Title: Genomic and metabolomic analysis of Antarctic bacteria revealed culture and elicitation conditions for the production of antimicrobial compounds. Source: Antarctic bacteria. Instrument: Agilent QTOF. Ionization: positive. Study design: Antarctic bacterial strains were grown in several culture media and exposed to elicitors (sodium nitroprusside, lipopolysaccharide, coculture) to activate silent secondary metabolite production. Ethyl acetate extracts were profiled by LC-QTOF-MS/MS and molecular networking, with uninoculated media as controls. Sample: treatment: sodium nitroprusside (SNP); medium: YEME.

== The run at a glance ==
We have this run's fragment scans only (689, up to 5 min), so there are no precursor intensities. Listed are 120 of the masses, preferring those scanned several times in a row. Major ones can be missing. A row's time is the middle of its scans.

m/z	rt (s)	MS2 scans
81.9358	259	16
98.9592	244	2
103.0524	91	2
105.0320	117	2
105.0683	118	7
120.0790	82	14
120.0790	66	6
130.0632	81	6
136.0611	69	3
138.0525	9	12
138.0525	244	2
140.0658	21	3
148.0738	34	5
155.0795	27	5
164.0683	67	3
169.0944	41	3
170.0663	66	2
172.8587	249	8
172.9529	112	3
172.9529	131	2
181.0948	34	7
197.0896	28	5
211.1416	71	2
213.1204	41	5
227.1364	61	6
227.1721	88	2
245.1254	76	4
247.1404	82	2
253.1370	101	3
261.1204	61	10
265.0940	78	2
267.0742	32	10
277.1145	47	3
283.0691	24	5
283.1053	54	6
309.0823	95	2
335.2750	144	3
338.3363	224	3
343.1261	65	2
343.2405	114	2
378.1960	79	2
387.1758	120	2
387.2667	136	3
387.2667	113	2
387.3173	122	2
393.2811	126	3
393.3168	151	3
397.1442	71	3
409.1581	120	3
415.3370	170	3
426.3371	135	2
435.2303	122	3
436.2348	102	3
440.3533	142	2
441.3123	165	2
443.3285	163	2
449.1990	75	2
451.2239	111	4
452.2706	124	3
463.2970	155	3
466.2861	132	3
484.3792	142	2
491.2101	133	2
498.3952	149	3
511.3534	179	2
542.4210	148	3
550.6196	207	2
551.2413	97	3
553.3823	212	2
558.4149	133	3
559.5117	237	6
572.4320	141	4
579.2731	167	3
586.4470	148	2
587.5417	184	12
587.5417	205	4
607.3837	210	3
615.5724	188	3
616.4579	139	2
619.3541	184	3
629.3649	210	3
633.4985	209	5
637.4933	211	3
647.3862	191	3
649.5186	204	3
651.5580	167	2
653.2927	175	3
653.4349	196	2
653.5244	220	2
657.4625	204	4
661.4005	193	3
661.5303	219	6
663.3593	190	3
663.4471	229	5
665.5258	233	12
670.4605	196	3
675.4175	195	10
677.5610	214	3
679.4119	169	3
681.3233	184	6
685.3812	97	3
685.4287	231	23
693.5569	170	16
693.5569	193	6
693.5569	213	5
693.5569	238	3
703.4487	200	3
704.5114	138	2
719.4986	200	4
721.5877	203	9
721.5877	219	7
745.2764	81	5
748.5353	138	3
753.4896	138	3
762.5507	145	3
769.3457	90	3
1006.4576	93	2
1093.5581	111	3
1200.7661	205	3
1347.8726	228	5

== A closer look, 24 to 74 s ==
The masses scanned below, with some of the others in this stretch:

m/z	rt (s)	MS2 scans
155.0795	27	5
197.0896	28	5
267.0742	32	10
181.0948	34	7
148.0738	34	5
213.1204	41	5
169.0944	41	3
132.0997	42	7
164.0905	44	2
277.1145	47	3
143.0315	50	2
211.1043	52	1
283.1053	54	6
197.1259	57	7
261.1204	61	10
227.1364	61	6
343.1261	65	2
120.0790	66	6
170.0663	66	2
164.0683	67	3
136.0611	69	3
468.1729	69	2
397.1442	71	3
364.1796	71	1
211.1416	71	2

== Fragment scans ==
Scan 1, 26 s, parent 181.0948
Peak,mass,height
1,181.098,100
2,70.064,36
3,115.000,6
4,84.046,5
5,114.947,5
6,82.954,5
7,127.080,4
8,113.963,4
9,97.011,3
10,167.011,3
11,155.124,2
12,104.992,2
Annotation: Ion formula C9H13N2O2+; adduct and structure open. A better scan would help confirm this. Estimated probability 0.97.
Assigned peaks: 70.064: C4H8N+; 84.046: C4H6NO+ (C5H7NO lost); 181.098: precursor

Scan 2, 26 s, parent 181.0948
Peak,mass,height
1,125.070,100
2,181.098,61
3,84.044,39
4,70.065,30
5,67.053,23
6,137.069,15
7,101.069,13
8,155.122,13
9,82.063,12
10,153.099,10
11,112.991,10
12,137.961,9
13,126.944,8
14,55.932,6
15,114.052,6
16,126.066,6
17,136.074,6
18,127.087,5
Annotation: Ion formula C9H13N2O2+; adduct and structure open. A better scan would help confirm this. Estimated probability 0.93.
Assigned peaks: 67.053: C5H7+; 70.065: C4H8N+; 84.044: C4H6NO+ (C5H7NO lost); 101.069: C4H9N2O+ (C5H4O lost); 125.070: C6H9N2O+ (C3H4O lost); 127.087: C6H11N2O+ (C3H2O lost); 136.074: C8H10NO+ (CH3NO lost); 181.098: precursor

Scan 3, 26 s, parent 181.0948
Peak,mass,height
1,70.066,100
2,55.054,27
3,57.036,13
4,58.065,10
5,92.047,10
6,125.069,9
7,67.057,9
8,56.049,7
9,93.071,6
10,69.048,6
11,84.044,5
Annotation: Ion formula probably C9H13N2O2+. A better scan would help confirm this. Estimated probability 0.82.
Assigned peaks: 55.054: C4H7+; 56.049: C3H6N+; 58.065: C3H8N+; 70.066: C4H8N+; 84.044: C4H6NO+ (C5H7NO lost); 93.071: C7H9+ (C2H4N2O2 lost); 125.069: C6H9N2O+ (C3H4O lost)

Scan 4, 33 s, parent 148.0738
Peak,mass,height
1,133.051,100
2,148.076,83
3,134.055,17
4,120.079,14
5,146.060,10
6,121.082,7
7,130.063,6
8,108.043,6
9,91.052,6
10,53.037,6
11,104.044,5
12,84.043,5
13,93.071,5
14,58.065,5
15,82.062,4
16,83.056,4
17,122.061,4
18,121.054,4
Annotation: C9H10NO+; most likely C9H9NO as [M+H]+. No structure assigned. Estimated probability 0.83.
Assigned peaks: 53.037: C4H5+ (C5H5NO lost); 84.043: C4H6NO+ (C5H4 lost); 93.071: C7H9+ (C2HNO lost); 108.043: C6H6NO+ (C3H4 lost); 122.061: C7H8NO+ (C2H2 lost); 148.076: precursor

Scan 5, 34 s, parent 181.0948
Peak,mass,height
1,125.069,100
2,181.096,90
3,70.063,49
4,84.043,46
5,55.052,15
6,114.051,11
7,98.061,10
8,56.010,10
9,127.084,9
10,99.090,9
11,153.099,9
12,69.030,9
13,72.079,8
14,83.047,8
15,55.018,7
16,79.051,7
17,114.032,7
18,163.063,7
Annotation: Ion formula C9H13N2O2+; adduct and structure open. A better scan would help confirm this.

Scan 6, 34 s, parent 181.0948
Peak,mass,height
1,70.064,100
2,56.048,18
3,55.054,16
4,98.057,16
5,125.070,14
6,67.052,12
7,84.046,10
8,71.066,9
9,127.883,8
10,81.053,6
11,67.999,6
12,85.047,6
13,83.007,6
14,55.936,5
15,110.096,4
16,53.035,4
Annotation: Ion formula probably C9H13N2O2+. Estimated probability 0.66.
Assigned peaks: 55.054: C4H7+; 56.048: C3H6N+; 70.064: C4H8N+; 84.046: C4H6NO+ (C5H7NO lost); 110.096: C7H12N+ (C2HNO2 lost); 125.070: C6H9N2O+ (C3H4O lost)

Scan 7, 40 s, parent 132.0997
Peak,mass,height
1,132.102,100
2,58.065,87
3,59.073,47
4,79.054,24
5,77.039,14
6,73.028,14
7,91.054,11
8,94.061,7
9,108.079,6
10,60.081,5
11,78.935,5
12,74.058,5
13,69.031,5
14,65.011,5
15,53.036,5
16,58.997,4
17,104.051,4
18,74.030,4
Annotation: Ion formula C6H14NO2+; adduct and structure open. Estimated probability 1.00.
Structure candidates, most likely first: (2-hydroxy-3-oxopropyl)-trimethylazanium, C[N+](C)(C)CC(O)C=O as [M]+ 18%; Beta-alanine betaine, C[N+](C)(C)CCC(=O)[O-] as [M+H]+ 14%; not listed 68%
Assigned peaks: 58.065: C3H8N+ (C3H6O2 lost); 60.081: C3H10N+ (C3H4O2 lost); 73.028: C3H5O2+ (C3H9N lost); 79.054: C6H7+ (2 H2O + NH3 lost); 132.102: precursor

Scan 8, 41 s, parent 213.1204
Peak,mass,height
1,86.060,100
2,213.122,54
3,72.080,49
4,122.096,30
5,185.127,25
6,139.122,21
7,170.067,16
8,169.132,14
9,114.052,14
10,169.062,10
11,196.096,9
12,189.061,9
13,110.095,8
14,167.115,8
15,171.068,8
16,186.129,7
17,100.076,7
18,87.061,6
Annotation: C10H17N2O3+; most likely C10H16N2O3 as [M+H]+. No structure assigned. Estimated probability 0.95. Class: Carboxylic acids and derivatives.
Structure candidates for C10H16N2O3 [M+H]+, most likely first: CC(C)C1NC(=O)C2CC(O)CN2C1=O 48%; CC(C)C1NC(=O)C2C(O)CCN2C1=O 6%; not listed 46%
Assigned peaks: 72.080: C4H10N+; 86.060: C4H8NO+; 100.076: C5H10NO+; 110.095: C7H12N+; 122.096: C8H12N+ (C2H5NO3 lost); 139.122: C8H15N2+ (C2H2O3 lost); 169.062: C7H9N2O3+ (C3H8 lost); 169.132: C9H17N2O+ (CO2 lost); 185.127: C9H17N2O2+ (CO lost); 196.096: C10H14NO3+ (NH3 lost); 213.122: precursor

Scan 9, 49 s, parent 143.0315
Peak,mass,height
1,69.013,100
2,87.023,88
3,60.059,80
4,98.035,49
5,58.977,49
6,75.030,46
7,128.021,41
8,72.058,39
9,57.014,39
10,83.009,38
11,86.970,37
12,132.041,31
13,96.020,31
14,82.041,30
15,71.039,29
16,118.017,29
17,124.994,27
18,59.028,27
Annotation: Precursor loses C4H8 to 86.970. Formula: undetermined. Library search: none.

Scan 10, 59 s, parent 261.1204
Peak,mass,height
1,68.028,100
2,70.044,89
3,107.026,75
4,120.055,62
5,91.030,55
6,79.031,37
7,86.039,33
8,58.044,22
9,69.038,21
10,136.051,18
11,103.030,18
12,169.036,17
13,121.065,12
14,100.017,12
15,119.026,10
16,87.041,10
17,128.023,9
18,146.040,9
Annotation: Ion formula C14H17N2O3+; adduct and structure open. A better scan would help confirm this. Some main peaks are unassigned, so the spectrum may be mixed.

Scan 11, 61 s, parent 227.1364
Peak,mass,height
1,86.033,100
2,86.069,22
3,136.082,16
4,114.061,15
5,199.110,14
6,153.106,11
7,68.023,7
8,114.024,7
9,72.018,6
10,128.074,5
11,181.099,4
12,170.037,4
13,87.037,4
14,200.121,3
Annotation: Ion formula probably C11H19N2O3+. A better scan would help confirm this. Some main peaks are unassigned, so the spectrum may be mixed.

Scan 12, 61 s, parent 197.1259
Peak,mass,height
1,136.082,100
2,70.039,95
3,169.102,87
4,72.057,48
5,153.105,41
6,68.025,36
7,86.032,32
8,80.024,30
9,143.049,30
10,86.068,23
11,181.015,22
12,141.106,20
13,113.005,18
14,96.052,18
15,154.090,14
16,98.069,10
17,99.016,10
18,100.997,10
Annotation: Ion formula C10H17N2O2+; adduct and structure open. A better scan would help confirm this.

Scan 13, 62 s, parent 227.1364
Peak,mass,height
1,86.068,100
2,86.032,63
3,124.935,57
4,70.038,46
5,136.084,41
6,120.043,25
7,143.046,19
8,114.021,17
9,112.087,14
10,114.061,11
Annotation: Ion formula probably C11H19N2O3+. A better scan would help confirm this.

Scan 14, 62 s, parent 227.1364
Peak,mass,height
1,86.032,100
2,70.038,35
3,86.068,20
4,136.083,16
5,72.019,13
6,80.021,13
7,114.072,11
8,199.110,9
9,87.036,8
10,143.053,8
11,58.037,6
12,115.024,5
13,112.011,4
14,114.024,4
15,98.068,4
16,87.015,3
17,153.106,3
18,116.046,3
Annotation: Ion formula probably C11H19N2O3+. A better scan would help confirm this. Some main peaks are unassigned, so the spectrum may be mixed.

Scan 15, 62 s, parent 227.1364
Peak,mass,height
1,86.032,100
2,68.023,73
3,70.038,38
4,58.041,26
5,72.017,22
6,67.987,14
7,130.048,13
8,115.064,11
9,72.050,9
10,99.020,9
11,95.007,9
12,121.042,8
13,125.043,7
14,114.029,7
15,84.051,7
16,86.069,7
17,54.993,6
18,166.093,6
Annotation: Ion formula probably C11H19N2O3+. A better scan would help confirm this. Some main peaks are unassigned, so the spectrum may be mixed.

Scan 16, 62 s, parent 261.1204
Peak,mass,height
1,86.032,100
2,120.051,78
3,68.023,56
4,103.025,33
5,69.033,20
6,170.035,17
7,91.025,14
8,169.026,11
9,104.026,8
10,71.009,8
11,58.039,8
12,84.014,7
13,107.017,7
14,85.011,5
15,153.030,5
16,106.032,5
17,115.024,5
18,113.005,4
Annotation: Ion formula C14H17N2O3+; adduct and structure open. A better scan would help confirm this. Some main peaks are unassigned, so the spectrum may be mixed.

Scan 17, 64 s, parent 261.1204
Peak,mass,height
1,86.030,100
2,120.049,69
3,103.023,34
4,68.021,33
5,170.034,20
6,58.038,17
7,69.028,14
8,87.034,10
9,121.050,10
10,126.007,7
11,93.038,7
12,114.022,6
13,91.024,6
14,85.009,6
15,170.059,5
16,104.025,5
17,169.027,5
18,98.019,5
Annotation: Ion formula C14H17N2O3+; adduct and structure open. A better scan would help confirm this. Some main peaks are unassigned, so the spectrum may be mixed.

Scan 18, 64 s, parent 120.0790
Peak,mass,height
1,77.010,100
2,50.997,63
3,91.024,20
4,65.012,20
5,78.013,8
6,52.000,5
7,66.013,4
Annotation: Ion formula probably C8H10N+. A better scan would help confirm this. Some main peaks are unassigned, so the spectrum may be mixed.

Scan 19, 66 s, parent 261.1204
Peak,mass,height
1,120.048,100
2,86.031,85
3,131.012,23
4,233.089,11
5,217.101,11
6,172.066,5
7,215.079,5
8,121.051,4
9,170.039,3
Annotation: Ion formula probably C14H17N2O3+. A better scan would help confirm this.

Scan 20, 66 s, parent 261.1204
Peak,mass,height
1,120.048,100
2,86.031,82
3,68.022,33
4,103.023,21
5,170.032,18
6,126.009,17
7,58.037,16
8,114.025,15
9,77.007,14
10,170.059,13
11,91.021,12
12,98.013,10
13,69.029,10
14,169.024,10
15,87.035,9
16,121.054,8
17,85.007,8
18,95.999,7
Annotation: Ion formula C14H17N2O3+; adduct and structure open. A better scan would help confirm this. Some main peaks are unassigned, so the spectrum may be mixed.

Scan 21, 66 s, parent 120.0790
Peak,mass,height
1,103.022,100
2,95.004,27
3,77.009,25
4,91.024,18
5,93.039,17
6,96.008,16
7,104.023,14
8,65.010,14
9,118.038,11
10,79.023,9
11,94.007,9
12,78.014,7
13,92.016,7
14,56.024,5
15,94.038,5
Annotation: Ion formula probably C8H10N+. A better scan would help confirm this.

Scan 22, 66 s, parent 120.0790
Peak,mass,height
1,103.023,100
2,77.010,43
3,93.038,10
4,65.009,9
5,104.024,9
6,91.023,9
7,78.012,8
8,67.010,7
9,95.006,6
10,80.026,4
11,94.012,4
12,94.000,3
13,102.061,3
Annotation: Ion formula probably C8H10N+. A better scan would help confirm this. Some main peaks are unassigned, so the spectrum may be mixed.

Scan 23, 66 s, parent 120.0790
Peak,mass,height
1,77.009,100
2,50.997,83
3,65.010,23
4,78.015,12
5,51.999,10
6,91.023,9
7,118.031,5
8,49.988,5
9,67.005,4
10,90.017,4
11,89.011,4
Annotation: Ion formula probably C8H10N+. A better scan would help confirm this. Some main peaks are unassigned, so the spectrum may be mixed.

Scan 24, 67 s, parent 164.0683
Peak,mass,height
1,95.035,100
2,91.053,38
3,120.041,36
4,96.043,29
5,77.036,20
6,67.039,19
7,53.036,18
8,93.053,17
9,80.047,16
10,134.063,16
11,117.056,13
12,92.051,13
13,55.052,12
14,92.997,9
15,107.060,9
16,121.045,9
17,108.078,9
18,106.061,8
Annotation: Ion formula C9H10NO2+; adduct and structure open. A better scan would help confirm this. Estimated probability 0.96.
Structure candidates for C9H9NO2 [M+H]+, most likely first: 1,6,7,8-tetrahydroquinoline-2,5-dione, O=C1CCCc2[nH]c(=O)ccc21 13%; not listed 87%
Assigned peaks: 91.053: C7H7+ (C2H3NO2 lost); 92.051: C6H6N+ (C3H4O2 lost); 96.043: C5H6NO+ (C4H4O lost)

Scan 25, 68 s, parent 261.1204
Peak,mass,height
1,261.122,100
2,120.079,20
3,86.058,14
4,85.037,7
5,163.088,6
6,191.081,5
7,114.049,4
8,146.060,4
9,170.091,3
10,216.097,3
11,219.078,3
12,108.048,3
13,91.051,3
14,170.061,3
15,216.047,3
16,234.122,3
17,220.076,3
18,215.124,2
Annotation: C14H17N2O3+; most likely C14H16N2O3 as [M+H]+. No structure assigned. A better scan would help confirm this. Estimated probability 0.75.
Assigned peaks: 86.058: C4H8NO+; 91.051: C2H7N2O2+; 120.079: C8H10N+; 146.060: C9H8NO+; 170.061: C11H8NO+ (C3H9NO2 lost); 191.081: C10H11N2O2+ (C4H6O lost); 219.078: C11H11N2O3+ (C3H6 lost); 261.122: precursor

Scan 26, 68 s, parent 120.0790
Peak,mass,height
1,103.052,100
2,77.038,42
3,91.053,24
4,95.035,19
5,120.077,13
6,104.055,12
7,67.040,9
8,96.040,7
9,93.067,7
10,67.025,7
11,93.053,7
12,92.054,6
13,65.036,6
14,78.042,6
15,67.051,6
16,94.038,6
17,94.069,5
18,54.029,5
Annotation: Ion formula C8H10N+; adduct and structure open. A better scan would help confirm this. Estimated probability 0.97.
Assigned peaks: 77.038: C6H5+ (C2H5N lost); 91.053: C7H7+ (CH3N lost); 103.052: C8H7+ (NH3 lost)

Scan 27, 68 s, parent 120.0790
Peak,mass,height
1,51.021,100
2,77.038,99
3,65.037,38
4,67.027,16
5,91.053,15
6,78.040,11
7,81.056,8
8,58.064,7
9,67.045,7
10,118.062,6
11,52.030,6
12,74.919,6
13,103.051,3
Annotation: Ion formula C8H10N+; adduct and structure open. A better scan would help confirm this. Estimated probability 0.96.
Assigned peaks: 65.037: C5H5+ (C3H5N lost); 77.038: C6H5+ (C2H5N lost); 91.053: C7H7+ (CH3N lost)

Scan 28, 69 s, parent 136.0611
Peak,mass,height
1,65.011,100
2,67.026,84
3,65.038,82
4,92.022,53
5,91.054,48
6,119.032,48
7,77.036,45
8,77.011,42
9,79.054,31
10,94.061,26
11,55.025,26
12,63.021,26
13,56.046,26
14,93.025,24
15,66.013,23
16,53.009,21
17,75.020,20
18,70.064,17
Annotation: Ion formula C5H6N5+; adduct and structure open. Some main peaks are unassigned, so the spectrum may be mixed.

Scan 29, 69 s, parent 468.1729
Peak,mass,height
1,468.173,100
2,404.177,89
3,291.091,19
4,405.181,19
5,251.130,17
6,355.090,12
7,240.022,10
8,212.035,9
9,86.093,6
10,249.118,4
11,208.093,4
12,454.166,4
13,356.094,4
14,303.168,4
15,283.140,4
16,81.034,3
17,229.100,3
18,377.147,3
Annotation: Formula candidates: C24H26N3O7+, score 0.32. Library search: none.

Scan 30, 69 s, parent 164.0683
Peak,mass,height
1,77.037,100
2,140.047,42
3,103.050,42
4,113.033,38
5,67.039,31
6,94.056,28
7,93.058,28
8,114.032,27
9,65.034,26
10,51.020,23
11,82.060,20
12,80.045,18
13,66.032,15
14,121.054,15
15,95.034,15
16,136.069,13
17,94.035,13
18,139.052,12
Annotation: Ion formula probably C9H10NO2+. A better scan would help confirm this. Some main peaks are unassigned, so the spectrum may be mixed.

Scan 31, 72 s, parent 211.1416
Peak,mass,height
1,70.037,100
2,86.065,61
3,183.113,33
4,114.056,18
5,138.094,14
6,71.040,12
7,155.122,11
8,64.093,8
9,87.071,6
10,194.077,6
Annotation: Ion formula probably C11H19N2O2+.

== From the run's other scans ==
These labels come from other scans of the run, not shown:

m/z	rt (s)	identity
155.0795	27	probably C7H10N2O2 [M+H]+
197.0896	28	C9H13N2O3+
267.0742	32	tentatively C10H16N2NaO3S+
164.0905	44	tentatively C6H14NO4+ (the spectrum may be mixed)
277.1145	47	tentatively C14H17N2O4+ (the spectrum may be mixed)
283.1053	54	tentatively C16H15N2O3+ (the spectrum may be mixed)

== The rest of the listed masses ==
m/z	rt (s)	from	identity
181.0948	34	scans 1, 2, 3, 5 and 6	probably C9H13N2O2+
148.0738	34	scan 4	probably C9H9NO [M+H]+
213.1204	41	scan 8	probably C10H16N2O3 [M+H]+
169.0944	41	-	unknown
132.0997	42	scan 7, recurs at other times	C6H14NO2+ (perhaps background, or a peak's tail)
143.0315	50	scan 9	unknown
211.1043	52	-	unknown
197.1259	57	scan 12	probably C10H17N2O2+
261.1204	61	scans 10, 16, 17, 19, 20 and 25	probably C14H16N2O3 [M+H]+
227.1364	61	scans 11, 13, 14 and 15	tentatively C11H19N2O3+ (the spectrum may be mixed)
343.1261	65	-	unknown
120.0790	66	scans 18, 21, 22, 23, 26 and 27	tentatively C8H10N+ (the spectrum may be mixed)
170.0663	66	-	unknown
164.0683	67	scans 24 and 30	probably C9H10NO2+
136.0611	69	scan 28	probably C5H6N5+ (the spectrum may be mixed)
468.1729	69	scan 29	unknown
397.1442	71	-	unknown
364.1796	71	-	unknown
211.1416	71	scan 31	tentatively C11H19N2O2+